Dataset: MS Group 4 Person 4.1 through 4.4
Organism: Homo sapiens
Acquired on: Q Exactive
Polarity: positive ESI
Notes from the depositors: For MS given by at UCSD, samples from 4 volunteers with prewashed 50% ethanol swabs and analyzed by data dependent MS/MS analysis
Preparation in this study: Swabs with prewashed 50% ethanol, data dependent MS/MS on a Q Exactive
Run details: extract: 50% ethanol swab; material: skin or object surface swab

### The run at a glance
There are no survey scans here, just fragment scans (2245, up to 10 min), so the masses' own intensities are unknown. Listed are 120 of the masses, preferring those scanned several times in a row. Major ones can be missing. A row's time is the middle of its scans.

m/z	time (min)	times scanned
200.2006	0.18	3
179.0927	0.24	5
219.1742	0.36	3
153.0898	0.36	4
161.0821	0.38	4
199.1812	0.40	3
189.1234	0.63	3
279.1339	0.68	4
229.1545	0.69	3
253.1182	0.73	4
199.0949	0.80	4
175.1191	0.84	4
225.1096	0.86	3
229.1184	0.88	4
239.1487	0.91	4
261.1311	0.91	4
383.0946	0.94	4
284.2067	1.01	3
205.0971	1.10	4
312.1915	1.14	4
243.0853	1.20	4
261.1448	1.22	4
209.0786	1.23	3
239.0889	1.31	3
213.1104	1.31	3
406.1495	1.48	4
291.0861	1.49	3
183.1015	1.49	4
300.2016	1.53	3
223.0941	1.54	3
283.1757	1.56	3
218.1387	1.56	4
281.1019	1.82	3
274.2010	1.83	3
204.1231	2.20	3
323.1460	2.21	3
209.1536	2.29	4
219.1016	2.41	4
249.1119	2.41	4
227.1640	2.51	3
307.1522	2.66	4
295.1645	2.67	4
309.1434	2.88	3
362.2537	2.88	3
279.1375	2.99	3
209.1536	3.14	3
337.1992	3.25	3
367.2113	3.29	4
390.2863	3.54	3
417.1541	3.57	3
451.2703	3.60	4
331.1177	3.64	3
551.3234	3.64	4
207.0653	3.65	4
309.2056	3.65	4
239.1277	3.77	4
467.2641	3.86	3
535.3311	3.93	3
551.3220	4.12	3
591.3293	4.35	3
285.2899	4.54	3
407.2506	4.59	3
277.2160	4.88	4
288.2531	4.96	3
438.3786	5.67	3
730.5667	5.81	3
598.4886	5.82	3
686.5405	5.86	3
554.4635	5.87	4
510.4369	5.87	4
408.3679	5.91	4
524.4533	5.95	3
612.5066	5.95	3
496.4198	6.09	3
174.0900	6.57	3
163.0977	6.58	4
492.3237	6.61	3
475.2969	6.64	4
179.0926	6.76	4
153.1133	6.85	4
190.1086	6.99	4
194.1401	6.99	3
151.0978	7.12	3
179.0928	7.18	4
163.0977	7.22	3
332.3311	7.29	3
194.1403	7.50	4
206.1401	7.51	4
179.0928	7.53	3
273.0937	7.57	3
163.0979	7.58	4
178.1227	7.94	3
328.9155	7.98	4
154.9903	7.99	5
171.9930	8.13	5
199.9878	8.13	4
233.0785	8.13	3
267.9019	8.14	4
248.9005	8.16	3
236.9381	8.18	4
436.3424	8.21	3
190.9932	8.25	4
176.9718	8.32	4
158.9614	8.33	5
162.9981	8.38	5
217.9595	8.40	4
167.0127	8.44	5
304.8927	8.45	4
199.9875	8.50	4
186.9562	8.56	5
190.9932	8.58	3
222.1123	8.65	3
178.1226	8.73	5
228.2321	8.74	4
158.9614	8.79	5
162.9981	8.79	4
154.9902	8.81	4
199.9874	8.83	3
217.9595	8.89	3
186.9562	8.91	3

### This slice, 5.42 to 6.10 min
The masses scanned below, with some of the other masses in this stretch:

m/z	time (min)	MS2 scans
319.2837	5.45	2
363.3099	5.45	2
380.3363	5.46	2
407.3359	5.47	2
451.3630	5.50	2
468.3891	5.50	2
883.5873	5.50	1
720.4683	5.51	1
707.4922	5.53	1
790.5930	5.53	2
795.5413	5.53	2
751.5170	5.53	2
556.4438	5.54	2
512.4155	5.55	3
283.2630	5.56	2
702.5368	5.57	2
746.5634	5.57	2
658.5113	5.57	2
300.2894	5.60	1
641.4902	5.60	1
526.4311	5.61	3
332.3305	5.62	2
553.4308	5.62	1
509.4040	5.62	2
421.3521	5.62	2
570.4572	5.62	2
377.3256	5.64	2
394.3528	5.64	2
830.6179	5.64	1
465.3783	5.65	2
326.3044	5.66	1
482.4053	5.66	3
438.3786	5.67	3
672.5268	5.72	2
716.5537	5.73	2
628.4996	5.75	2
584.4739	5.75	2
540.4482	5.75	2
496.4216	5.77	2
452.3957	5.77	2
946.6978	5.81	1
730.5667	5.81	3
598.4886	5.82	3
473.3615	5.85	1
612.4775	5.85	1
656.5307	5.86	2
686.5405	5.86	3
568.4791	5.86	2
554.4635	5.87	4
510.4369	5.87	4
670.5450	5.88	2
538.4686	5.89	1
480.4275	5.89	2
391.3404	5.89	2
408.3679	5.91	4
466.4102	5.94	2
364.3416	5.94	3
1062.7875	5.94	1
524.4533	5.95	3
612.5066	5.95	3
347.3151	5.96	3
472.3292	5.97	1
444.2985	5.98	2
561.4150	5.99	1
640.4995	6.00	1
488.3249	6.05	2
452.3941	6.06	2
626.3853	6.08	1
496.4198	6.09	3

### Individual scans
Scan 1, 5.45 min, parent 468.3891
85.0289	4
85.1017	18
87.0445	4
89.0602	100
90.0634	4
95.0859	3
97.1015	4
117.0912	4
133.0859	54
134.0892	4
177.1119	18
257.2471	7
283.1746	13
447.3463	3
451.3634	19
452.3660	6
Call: Ion C24H54NO7+, likely [M+NH4]+ of C24H50O7; structure open. Class: Organooxygen compounds.
Chance of each structure for C24H50O7 [M+NH4]+:
  Hexaethylene glycol monododecyl ether, CCCCCCCCCCCCOCCOCCOCCOCCOCCOCCO: 38%
  CCCCCCCCCCC(C)OCCOCCOCCOCCOCCOCCO (in silico): 5%
  other: 57%
Peaks:
  85.0289 C4H5O2+
  85.1017 C6H13+
  87.0445 C4H7O2+
  97.1015 C7H13+
  257.2471 C16H33O2+
  283.1746 C12H27O7+
  451.3634 C24H51O7+ loss of NH3

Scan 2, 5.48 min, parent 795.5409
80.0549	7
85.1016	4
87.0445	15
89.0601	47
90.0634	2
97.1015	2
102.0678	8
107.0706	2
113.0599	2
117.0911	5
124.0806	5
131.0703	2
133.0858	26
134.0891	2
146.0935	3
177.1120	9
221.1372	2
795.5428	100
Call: Best ion formula, uncertain: C39H80NaO14+. This ion alone may not settle the call.
Peaks:
  85.1016 C6H13+
  87.0445 C4H7O2+
  89.0601 C4H9O2+
  113.0599 C6H9O2+
  117.0911 C6H13O2+
  131.0703 C6H11O3+
  133.0858 C6H13O3+
  177.1120 C8H17O4+
  795.5428 C39H80NaO14+ precursor

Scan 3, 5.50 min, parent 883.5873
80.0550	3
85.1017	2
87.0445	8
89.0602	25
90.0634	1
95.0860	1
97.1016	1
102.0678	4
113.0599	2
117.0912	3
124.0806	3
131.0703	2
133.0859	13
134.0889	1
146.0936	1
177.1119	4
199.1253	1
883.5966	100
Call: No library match. Formula: undetermined. By mass alone: 133.0859 C6H13O3+, 131.0703 C6H11O3+, 117.0912 C6H13O2+, 113.0599 C6H9O2+, 89.0602 C4H9O2+, 87.0445 C4H7O2+, 85.1017 C6H13+.

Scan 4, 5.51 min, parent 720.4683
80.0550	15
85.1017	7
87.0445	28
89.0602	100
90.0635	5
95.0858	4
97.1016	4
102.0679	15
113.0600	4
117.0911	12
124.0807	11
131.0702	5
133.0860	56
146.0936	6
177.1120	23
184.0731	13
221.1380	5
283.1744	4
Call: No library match. Candidate ion formulas, none certain: C40H66NO10+, score 0.53. If C40H66NO10+: assigned ions: 283.1744 C12H27O7+, 131.0702 C6H11O3+, 117.0911 C6H13O2+, 113.0600 C6H9O2+, 97.1016 C7H13+, 95.0858 C7H11+, 87.0445 C4H7O2+, 85.1017 C6H13+.

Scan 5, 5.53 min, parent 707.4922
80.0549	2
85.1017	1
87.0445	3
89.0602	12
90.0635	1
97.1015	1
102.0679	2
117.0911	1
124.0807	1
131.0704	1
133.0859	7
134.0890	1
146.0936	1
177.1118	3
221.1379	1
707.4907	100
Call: Best ion formula, uncertain: C35H72NaO12+. This ion alone may not settle the call.
Peaks:
  85.1017 C6H13+
  87.0445 C4H7O2+
  89.0602 C4H9O2+
  97.1015 C7H13+
  117.0911 C6H13O2+
  131.0704 C6H11O3+
  133.0859 C6H13O3+
  177.1118 C8H17O4+
  221.1379 C10H21O5+
  707.4907 C35H72NaO12+ precursor

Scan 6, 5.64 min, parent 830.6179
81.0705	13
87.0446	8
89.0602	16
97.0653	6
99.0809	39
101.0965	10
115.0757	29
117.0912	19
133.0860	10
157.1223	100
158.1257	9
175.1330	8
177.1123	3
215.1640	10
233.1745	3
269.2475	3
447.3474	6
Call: Best ion formula, uncertain: C42H88NO14+.
Chance of each structure for C42H84O14 [M+NH4]+:
  C=CCOCC(C)OCC(C)OCC(C)OCC(C)OCC(C)OCC(C)OCC(C)OCC(C)OCC(C)OCC(C)OCC(C)OCC(C)OCC(C)O (in silico): 15%
  other: 85%
Peaks:
  81.0705 C6H9+
  87.0446 C4H7O2+
  89.0602 C4H9O2+
  97.0653 C6H9O+
  99.0809 C6H11O+
  101.0965 C6H13O+
  115.0757 C6H11O2+
  117.0912 C6H13O2+
  133.0860 C6H13O3+
  157.1223 C9H17O2+
  175.1330 C9H19O3+
  215.1640 C12H23O3+
  447.3474 C28H47O4+

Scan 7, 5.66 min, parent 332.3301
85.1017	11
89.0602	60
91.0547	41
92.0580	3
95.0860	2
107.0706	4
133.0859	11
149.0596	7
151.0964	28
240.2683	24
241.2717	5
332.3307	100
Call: [M]+ of C23H42N; probably Benzyl-dimethyl-tetradecylammonium, CCCCCCCCCCCCCC[N+](C)(C)Cc1ccccc1 or a near isomer.

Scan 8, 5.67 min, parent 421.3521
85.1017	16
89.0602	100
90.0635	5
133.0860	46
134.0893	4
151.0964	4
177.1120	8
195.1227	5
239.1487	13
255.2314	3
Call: Ion C23H49O6+, likely [M+H]+ of C23H48O6; structure open.
Peaks:
  85.1017 C6H13+
  195.1227 C8H19O5+
  239.1487 C10H23O6+

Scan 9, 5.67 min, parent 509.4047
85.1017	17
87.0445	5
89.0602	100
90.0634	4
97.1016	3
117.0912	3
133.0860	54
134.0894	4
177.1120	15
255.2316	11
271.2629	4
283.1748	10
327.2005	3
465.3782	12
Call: Ion C27H57O8+, likely [M+H]+ of C27H56O8; structure open.
Chance of each structure for C27H56O8 [M+H]+:
  CCCCCCCCCCCCCOCCOCCOCCOCCOCCOCCOCCO: 13%
  CC(C)CCCCCCCCCCOCCOCCOCCOCCOCCOCCOCCO: 9%
  other: 78%
Peaks:
  85.1017 C6H13+
  87.0445 C4H7O2+
  255.2316 C16H31O2+
  283.1748 C12H27O7+
  465.3782 C25H53O7+ loss of C2H4O

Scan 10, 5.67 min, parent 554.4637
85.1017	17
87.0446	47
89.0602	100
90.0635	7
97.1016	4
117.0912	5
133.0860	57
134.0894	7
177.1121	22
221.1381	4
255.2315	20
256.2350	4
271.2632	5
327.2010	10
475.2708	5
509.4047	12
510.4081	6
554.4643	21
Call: Ion C29H64NO8+, likely [M+NH4]+ of C29H60O8; structure open.
Chance of each structure for C29H60O8 [M+NH4]+:
  CCCCCCCCCCCCCCCOCCOCCOCCOCCOCCOCCOCCO: 48%
  other: 52%
Peaks:
  85.1017 C6H13+
  87.0446 C4H7O2+
  97.1016 C7H13+
  117.0912 C6H13O2+
  255.2315 C16H31O2+
  271.2632 C17H35O2+
  327.2010 C14H31O8+
  509.4047 C27H57O8+ loss of C2H7N
  554.4643 C29H64NO8+ precursor

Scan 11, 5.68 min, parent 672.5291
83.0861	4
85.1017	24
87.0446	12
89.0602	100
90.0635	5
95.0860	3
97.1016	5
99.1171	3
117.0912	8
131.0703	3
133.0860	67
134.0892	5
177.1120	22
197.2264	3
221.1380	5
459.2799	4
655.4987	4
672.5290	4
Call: Ion C34H74NO11+, likely [M+NH4]+ of C34H70O11; structure open. Class: Organooxygen compounds.
Chance of each structure for C34H70O11 [M+NH4]+:
  CCCCCCCCCCCCCCOCCOCCOCCOCCOCCOCCOCCOCCOCCOCCO: 50%
  other: 50%
Peaks:
  85.1017 C6H13+
  87.0446 C4H7O2+
  89.0602 C4H9O2+
  97.1016 C7H13+
  117.0912 C6H13O2+
  133.0860 C6H13O3+
  177.1120 C8H17O4+
  221.1380 C10H21O5+
  459.2799 C20H43O11+
  655.4987 C34H71O11+ loss of NH3
  672.5290 C34H74NO11+ precursor

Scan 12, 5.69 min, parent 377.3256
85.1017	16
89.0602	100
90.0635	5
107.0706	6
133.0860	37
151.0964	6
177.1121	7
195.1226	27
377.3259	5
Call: The ion is C21H45O5+.
Peaks:
  85.1017 C6H13+
  107.0706 C4H11O3+
  151.0964 C6H15O4+
  195.1226 C8H19O5+
  377.3259 C21H45O5+ precursor

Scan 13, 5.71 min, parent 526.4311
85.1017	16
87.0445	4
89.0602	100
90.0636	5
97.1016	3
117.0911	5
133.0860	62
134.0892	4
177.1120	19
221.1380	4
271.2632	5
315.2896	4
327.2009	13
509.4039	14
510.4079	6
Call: Comes out with scan 9, and the two masses fit one molecule, C27H56O8, as [M+H]+ there and [M+NH4]+ here. That would make the ion C27H60NO8+.
Chance of each structure for C27H56O8 [M+NH4]+:
  CCCCCCCCCCCCCOCCOCCOCCOCCOCCOCCOCCO: 19%
  CCCCCCCCCCCC(C)OCCOCCOCCOCCOCCOCCOCCO (in silico): 10%
  other: 71%
Peaks:
  85.1017 C6H13+
  87.0445 C4H7O2+
  117.0911 C6H13O2+
  271.2632 C17H35O2+
  327.2009 C14H31O8+
  509.4039 C27H57O8+ loss of NH3

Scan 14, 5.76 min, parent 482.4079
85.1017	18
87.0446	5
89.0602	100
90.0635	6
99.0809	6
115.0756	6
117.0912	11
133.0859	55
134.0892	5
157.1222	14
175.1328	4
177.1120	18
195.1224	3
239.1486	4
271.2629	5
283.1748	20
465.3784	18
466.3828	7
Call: Ion C25H56NO7+, likely [M+NH4]+ of C25H52O7; structure open.
Peaks:
  85.1017 C6H13+
  87.0446 C4H7O2+
  99.0809 C6H11O+
  115.0756 C6H11O2+
  117.0912 C6H13O2+
  157.1222 C9H17O2+
  175.1328 C9H19O3+
  239.1486 C10H23O6+
  283.1748 C12H27O7+
  465.3784 C25H53O7+ loss of NH3

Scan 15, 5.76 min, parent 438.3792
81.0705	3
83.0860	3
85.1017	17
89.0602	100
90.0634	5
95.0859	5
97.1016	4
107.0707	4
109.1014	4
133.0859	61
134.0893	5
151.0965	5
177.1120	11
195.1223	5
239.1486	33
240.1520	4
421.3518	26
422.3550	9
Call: Appears at about the same time as scan 8, and together they fit one molecule, C23H48O6, as [M+H]+ there and [M+NH4]+ here. The ion is then C23H52NO6+.
Peaks:
  85.1017 C6H13+
  95.0859 C7H11+
  97.1016 C7H13+
  151.0965 C6H15O4+
  195.1223 C8H19O5+
  239.1486 C10H23O6+
  421.3518 C23H49O6+ loss of NH3

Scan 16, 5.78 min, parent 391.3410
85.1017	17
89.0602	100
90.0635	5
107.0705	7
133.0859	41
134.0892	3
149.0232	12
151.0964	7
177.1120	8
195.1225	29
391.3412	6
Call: The ion is C22H47O5+. Class: Organooxygen compounds.
Peaks:
  85.1017 C6H13+
  107.0705 C4H11O3+
  151.0964 C6H15O4+
  195.1225 C8H19O5+
  391.3412 C22H47O5+ precursor

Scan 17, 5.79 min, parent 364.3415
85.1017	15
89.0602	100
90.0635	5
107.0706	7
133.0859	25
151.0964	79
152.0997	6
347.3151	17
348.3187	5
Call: Tentatively 2-[2-(2-tetradecoxyethoxy)ethoxy]ethanol, CCCCCCCCCCCCCCOCCOCCOCCO or a related isomer (C20H42O4, [M+NH4]+). Class: Organooxygen compounds.
Peaks:
  85.1017 C6H13+
  107.0706 C4H11O3+
  151.0964 C6H15O4+
  347.3151 C20H43O4+ loss of NH3

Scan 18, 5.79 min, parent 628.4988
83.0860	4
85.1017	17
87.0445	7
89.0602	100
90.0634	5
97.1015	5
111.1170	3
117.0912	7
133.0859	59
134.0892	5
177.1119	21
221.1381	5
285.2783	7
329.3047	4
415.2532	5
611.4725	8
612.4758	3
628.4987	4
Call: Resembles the [M+NH4]+ spectrum of Polidocanol (CCCCCCCCCCCCOCCOCCOCCOCCOCCOCCOCCOCCOCCO, m/z 600.4681); the precursor differs by +C2H4. Likely C32H66O10, observed as [M+NH4]+. Most simply C2H4 more (chain two carbons longer, or two methyls), position undetermined. Treat the relationship as a lead only.
Peaks:
  83.0860 C6H11+
  85.1017 C6H13+
  87.0445 C4H7O2+
  89.0602 C4H9O2+
  97.1015 C7H13+
  111.1170 C8H15+
  117.0912 C6H13O2+
  133.0859 C6H13O3+
  177.1119 C8H17O4+
  221.1381 C10H21O5+
  285.2783 C18H37O2+
  329.3047 C20H41O3+
  415.2532 C18H39O10+
  611.4725 C32H67O10+ loss of NH3
  628.4987 C32H70NO10+ precursor

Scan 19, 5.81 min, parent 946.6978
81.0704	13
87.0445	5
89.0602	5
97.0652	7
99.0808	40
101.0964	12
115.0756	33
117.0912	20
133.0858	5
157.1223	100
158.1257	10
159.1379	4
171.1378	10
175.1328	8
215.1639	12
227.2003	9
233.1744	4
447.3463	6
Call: Best ion formula, uncertain: C48H100NO16+.
Chance of each structure for C48H96O16 [M+NH4]+:
  C=CCOCC(C)OCC(C)OCC(C)OCC(C)OCC(C)OCC(C)OCC(C)OCC(C)OCC(C)OCC(C)OCC(C)OCC(C)OCC(C)OCC(C)OCC(C)O (in silico): 10%
  C=CCOC(C)COC(C)COC(C)COC(C)COC(C)COC(C)COC(C)COC(C)COC(C)COC(C)COC(C)COC(C)COC(C)COC(C)COC(C)CO (in silico): 4%
  other: 86%
Peaks:
  81.0704 C6H9+
  87.0445 C4H7O2+
  89.0602 C4H9O2+
  97.0652 C6H9O+
  99.0808 C6H11O+
  101.0964 C6H13O+
  115.0756 C6H11O2+
  117.0912 C6H13O2+
  133.0858 C6H13O3+
  157.1223 C9H17O2+
  171.1378 C10H19O2+
  175.1328 C9H19O3+
  215.1639 C12H23O3+
  227.2003 C14H27O2+
  447.3463 C28H47O4+

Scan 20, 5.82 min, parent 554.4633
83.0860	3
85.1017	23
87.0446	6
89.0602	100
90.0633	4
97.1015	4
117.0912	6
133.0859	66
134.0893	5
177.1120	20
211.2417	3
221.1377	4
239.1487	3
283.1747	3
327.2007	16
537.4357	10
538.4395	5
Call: Level 3: related to the [M+NH4]+ ion of Polidocanol, CCCCCCCCCCCCOCCOCCOCCOCCOCCOCCOCCOCCOCCO, with -CH2O2 (-46.0055 Da). Likely C29H60O8, observed as [M+NH4]+. The link is tentative.
Peaks:
  83.0860 C6H11+
  85.1017 C6H13+
  87.0446 C4H7O2+
  97.1015 C7H13+
  117.0912 C6H13O2+
  211.2417 C15H31+
  239.1487 C10H23O6+
  283.1747 C12H27O7+
  327.2007 C14H31O8+
  537.4357 C29H61O8+ loss of NH3

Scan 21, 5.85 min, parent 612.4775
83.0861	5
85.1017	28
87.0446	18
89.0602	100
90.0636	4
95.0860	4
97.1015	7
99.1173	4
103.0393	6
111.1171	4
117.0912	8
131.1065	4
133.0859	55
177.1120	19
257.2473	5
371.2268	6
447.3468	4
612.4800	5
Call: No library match. Formula: undetermined. By mass alone: 133.0859 C6H13O3+, 117.0912 C6H13O2+, 103.0393 C4H7O3+, 97.1015 C7H13+, 89.0602 C4H9O2+, 87.0446 C4H7O2+, 85.1017 C6H13+, 83.0861 C6H11+.

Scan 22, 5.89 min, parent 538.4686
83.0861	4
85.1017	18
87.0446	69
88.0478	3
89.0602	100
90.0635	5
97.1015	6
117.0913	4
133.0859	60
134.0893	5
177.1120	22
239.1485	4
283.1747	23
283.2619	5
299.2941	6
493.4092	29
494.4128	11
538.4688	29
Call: Ion C29H64NO7+, likely [M+NH4]+ of C29H60O7; structure open. This scan alone may not settle the call.
Chance of each structure for C29H60O7 [M+NH4]+:
  CCCCCCCCCCCCCCOCC(C)OCC(C)OCC(C)OCCOCCOCCO: 29%
  CCCCCCCCCCCCCCCOCC(C)OCC(C)OCCOCCOCCOCCO: 3%
  other: 68%
Peaks:
  85.1017 C6H13+
  87.0446 C4H7O2+
  97.1015 C7H13+
  117.0913 C6H13O2+
  283.1747 C12H27O7+
  493.4092 C27H57O7+ loss of C2H7N
  538.4688 C29H64NO7+ precursor

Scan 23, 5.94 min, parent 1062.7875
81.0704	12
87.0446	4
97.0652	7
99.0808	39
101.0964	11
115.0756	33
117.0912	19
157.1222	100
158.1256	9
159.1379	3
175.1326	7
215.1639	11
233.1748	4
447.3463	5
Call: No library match. Formula: undetermined. By mass alone: 117.0912 C6H13O2+, 115.0756 C6H11O2+, 101.0964 C6H13O+, 99.0808 C6H11O+, 97.0652 C6H9O+, 81.0704 C6H9+.

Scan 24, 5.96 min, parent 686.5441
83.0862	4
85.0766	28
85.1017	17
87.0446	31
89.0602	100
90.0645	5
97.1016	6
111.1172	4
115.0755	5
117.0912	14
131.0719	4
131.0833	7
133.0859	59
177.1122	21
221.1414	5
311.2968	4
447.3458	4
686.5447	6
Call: Ion C35H76NO11+, likely [M+NH4]+ of C35H72O11; structure open. Class: Organooxygen compounds.
Chance of each structure for C35H72O11 [M+NH4]+:
  CCCCCCCCCCCCCCCOCCOCCOCCOCCOCCOCCOCCOCCOCCOCCO: 53%
  other: 47%
Peaks:
  83.0862 C6H11+
  85.1017 C6H13+
  87.0446 C4H7O2+
  89.0602 C4H9O2+
  97.1016 C7H13+
  115.0755 C6H11O2+
  117.0912 C6H13O2+
  133.0859 C6H13O3+
  177.1122 C8H17O4+
  686.5447 C35H76NO11+ precursor

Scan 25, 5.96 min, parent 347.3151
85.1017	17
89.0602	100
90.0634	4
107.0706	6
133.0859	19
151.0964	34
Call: Appears at about the same time as scan 17, and the two masses fit one molecule, C20H42O4, as [M+NH4]+ there and [M+H]+ here. The ion is then C20H43O4+.
Peaks:
  85.1017 C6H13+
  107.0706 C4H11O3+
  151.0964 C6H15O4+

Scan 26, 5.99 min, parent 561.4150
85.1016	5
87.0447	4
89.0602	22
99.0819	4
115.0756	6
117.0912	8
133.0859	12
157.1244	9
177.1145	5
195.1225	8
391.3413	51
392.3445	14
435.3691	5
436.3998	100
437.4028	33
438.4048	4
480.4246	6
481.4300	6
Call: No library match. Formula: undetermined. By mass alone: 133.0859 C6H13O3+, 117.0912 C6H13O2+, 115.0756 C6H11O2+, 89.0602 C4H9O2+.

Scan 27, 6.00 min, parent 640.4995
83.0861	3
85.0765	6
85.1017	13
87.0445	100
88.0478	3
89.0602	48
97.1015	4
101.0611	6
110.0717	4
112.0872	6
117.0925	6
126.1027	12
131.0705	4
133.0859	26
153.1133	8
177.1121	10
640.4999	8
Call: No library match. Formula: undetermined. By mass alone: 153.1133 C7H13N4+, 133.0859 C6H13O3+, 126.1027 C6H12N3+, 89.0602 C4H9O2+, 87.0445 C4H7O2+, 85.1017 C6H13+, 85.0765 C4H9N2+.

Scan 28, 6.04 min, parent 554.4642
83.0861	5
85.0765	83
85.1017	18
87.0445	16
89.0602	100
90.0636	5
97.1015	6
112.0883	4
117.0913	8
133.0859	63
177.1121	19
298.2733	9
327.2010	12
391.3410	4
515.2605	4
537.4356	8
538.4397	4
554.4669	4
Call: Ion C29H64NO8+, likely [M+NH4]+ of C29H60O8; structure open. Class: Organooxygen compounds.
Chance of each structure for C29H60O8 [M+NH4]+:
  CCCCCCCCCCCCCCCOCCOCCOCCOCCOCCOCCOCCO: 48%
  other: 52%
Peaks:
  83.0861 C6H11+
  85.1017 C6H13+
  87.0445 C4H7O2+
  97.1015 C7H13+
  117.0913 C6H13O2+
  298.2733 C18H36NO2+
  327.2010 C14H31O8+
  391.3410 C22H47O5+
  537.4356 C29H61O8+ loss of NH3
  554.4669 C29H64NO8+ precursor

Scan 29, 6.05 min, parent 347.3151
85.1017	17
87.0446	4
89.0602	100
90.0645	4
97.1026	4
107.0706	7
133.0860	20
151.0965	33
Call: This mass peaks at the same time as that of scan 17, and together they fit one molecule, C20H42O4, as [M+NH4]+ there and [M+H]+ here. So this ion is probably C20H43O4+.
Peaks:
  85.1017 C6H13+
  87.0446 C4H7O2+
  107.0706 C4H11O3+
  151.0965 C6H15O4+

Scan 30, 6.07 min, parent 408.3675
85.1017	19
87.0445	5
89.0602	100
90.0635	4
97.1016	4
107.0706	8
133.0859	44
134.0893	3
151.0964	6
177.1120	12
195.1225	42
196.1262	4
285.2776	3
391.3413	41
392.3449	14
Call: Tentatively 2-[2-[2-(2-tetradecoxyethoxy)ethoxy]ethoxy]ethanol, CCCCCCCCCCCCCCOCCOCCOCCOCCO or a related isomer (C22H46O5, [M+NH4]+).
Peaks:
  85.1017 C6H13+
  87.0445 C4H7O2+
  97.1016 C7H13+
  107.0706 C4H11O3+
  151.0964 C6H15O4+
  195.1225 C8H19O5+
  391.3413 C22H47O5+ loss of NH3

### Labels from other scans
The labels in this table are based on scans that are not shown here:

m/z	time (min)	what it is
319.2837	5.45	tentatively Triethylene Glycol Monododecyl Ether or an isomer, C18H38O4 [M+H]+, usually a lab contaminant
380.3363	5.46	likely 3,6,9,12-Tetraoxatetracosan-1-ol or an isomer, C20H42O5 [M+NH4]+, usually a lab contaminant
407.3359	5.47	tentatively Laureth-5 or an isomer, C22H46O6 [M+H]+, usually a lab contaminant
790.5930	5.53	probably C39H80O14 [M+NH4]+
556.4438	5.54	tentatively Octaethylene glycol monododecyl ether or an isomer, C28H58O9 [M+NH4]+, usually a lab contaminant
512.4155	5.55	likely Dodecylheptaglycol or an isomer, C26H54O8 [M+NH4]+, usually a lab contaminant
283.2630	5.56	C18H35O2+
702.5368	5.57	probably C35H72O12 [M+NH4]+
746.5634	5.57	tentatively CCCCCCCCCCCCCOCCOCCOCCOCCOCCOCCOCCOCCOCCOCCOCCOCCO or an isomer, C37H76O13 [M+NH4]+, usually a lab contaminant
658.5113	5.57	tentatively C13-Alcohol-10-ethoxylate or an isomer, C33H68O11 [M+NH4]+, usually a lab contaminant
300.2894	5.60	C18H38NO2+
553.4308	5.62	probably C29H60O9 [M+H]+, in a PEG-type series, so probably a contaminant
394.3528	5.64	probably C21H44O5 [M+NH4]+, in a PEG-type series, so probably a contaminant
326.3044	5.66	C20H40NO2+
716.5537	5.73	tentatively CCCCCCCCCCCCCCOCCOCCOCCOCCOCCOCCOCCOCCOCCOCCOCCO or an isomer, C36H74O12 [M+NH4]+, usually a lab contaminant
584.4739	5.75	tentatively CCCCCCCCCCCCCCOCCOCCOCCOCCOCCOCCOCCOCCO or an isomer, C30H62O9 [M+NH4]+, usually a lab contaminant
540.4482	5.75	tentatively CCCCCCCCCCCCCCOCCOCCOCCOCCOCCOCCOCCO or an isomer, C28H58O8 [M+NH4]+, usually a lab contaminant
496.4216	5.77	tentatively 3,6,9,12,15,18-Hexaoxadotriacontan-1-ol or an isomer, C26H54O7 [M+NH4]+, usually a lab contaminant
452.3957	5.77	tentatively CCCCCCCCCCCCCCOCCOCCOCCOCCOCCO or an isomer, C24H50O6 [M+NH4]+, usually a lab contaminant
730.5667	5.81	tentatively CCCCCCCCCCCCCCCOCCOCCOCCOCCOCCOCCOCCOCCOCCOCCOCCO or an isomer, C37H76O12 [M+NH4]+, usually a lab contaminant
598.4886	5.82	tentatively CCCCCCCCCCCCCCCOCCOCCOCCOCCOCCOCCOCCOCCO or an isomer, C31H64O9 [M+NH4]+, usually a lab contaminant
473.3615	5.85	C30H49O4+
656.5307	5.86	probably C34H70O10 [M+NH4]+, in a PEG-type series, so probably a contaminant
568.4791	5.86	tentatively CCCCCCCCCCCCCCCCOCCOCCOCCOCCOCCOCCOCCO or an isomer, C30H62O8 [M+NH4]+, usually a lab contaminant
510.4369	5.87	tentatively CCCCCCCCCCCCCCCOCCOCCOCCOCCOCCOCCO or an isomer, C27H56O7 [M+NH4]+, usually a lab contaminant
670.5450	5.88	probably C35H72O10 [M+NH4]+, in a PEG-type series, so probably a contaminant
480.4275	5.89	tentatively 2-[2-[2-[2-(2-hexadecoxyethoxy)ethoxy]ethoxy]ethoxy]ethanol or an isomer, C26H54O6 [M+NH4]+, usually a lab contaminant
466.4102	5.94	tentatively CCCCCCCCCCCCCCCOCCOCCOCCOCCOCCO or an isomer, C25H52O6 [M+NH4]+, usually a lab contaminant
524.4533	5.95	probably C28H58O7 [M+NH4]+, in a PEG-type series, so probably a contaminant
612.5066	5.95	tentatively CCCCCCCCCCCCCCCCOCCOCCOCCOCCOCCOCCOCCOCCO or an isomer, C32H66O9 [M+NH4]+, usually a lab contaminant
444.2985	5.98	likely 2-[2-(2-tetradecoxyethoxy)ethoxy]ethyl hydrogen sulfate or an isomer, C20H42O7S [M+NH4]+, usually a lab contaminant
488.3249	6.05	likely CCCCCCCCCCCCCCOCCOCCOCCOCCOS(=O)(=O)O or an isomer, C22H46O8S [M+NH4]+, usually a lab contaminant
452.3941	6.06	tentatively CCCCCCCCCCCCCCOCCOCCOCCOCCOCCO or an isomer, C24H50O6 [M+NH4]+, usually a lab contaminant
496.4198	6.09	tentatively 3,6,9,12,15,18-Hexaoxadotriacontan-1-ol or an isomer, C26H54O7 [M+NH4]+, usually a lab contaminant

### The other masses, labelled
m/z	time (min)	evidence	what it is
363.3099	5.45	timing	probably [M+H]+ of the molecule that gives 380.3363 (likely 3,6,9,12-Tetraoxatetracosan-1-ol or an isomer), usually a lab contaminant
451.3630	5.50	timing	probably [M+H]+ of the molecule that gives 468.3891 (C24H50O7), in a PEG-type series, so probably a contaminant
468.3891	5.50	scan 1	probably C24H50O7 [M+NH4]+, in a PEG-type series, so probably a contaminant
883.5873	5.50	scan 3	unassigned
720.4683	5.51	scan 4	unassigned
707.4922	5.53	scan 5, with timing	probably [M+Na]+ of the molecule that gives 702.5368 (C35H72O12)
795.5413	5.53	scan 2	tentatively C39H80NaO14+
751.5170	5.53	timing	probably [M+Na]+ of the molecule that gives 746.5634 (C37H76O13), usually a lab contaminant
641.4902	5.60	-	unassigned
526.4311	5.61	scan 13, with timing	probably [M+NH4]+ of the molecule that gives 509.4040 (C27H56O8), in a PEG-type series, so probably a contaminant
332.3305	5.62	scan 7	likely Benzyl-dimethyl-tetradecylammonium or an isomer, C23H42N [M]+, usually a lab contaminant
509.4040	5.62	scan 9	probably C27H56O8 [M+H]+, in a PEG-type series, so probably a contaminant
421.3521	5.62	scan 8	probably C23H48O6 [M+H]+, in a PEG-type series, so probably a contaminant
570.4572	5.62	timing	probably [M+NH4]+ of the molecule that gives 553.4308 (C29H60O9), in a PEG-type series, so probably a contaminant
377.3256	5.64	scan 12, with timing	probably [M+H]+ of the molecule that gives 394.3528 (C21H44O5), in a PEG-type series, so probably a contaminant
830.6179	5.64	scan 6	tentatively C42H88NO14+
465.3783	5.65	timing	probably [M+H]+ of the molecule that gives 482.4053 (C25H52O7), in a PEG-type series, so probably a contaminant
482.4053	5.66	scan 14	probably C25H52O7 [M+NH4]+, in a PEG-type series, so probably a contaminant
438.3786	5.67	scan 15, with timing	probably [M+NH4]+ of the molecule that gives 421.3521 (C23H48O6), in a PEG-type series, so probably a contaminant
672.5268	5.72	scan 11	probably C34H70O11 [M+NH4]+, in a PEG-type series, so probably a contaminant
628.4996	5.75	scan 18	probably C32H66O10 [M+NH4]+, in a PEG-type series, so probably a contaminant
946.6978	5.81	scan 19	tentatively C48H100NO16+
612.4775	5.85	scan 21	unassigned
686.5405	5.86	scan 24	probably C35H72O11 [M+NH4]+, in a PEG-type series, so probably a contaminant
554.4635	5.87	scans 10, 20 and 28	probably C29H60O8 [M+NH4]+, in a PEG-type series, so probably a contaminant
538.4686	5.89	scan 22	probably C29H60O7 [M+NH4]+, in a PEG-type series, so probably a contaminant
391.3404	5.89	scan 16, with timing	probably [M+H]+ of the molecule that gives 408.3679 (C22H46O5), usually a lab contaminant
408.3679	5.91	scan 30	tentatively 2-[2-[2-(2-tetradecoxyethoxy)ethoxy]ethoxy]ethanol or an isomer, C22H46O5 [M+NH4]+, usually a lab contaminant
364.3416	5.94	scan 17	tentatively 2-[2-(2-tetradecoxyethoxy)ethoxy]ethanol or an isomer, C20H42O4 [M+NH4]+, usually a lab contaminant
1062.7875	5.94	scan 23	unassigned
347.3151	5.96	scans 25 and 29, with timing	probably [M+H]+ of the molecule that gives 364.3416 (tentatively 2-[2-(2-tetradecoxyethoxy)ethoxy]ethanol or an isomer), usually a lab contaminant
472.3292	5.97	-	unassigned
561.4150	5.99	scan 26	unassigned
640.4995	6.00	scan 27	unassigned
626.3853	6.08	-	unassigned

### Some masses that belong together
- At 5.46 min, 2 masses probably come from one molecule, likely 3,6,9,12-Tetraoxatetracosan-1-ol or an isomer (C20H42O5), usually a lab contaminant: 380.3363 [M+NH4]+ and 363.3099 [M+H]+.
- At 5.50 min, 2 masses probably come from one molecule, C24H50O7, in a PEG-type series, so probably a contaminant: 468.3891 [M+NH4]+ and 451.3630 [M+H]+.
- At 5.57 min, 2 masses probably come from one molecule, C35H72O12: 702.5368 [M+NH4]+ and 707.4922 [M+Na]+.
- At 5.57 min, 2 masses probably come from one molecule, tentatively CCCCCCCCCCCCCOCCOCCOCCOCCOCCOCCOCCOCCOCCOCCOCCOCCO or an isomer (C37H76O13), usually a lab contaminant: 746.5634 [M+NH4]+ and 751.5170 [M+Na]+.
- At 5.62 min, 2 masses probably come from one molecule, C29H60O9, in a PEG-type series, so probably a contaminant: 553.4308 [M+H]+ and 570.4572 [M+NH4]+.
- At 5.62 min, 2 masses probably come from one molecule, C27H56O8, in a PEG-type series, so probably a contaminant: 509.4040 [M+H]+ and 526.4311 [M+NH4]+.
- At 5.62 min, 2 masses probably come from one molecule, C23H48O6, in a PEG-type series, so probably a contaminant: 421.3521 [M+H]+ and 438.3786 [M+NH4]+.
- At 5.64 min, 2 masses probably come from one molecule, C21H44O5, in a PEG-type series, so probably a contaminant: 394.3528 [M+NH4]+ and 377.3256 [M+H]+.
- At 5.66 min, 2 masses probably come from one molecule, C25H52O7, in a PEG-type series, so probably a contaminant: 482.4053 [M+NH4]+ and 465.3783 [M+H]+.
- At 5.91 min, 2 masses probably come from one molecule, tentatively 2-[2-[2-(2-tetradecoxyethoxy)ethoxy]ethoxy]ethanol or an isomer (C22H46O5), usually a lab contaminant: 408.3679 [M+NH4]+ and 391.3404 [M+H]+.
- At 5.94 min, 2 masses probably come from one molecule, tentatively 2-[2-(2-tetradecoxyethoxy)ethoxy]ethanol or an isomer (C20H42O4), usually a lab contaminant: 364.3416 [M+NH4]+ and 347.3151 [M+H]+.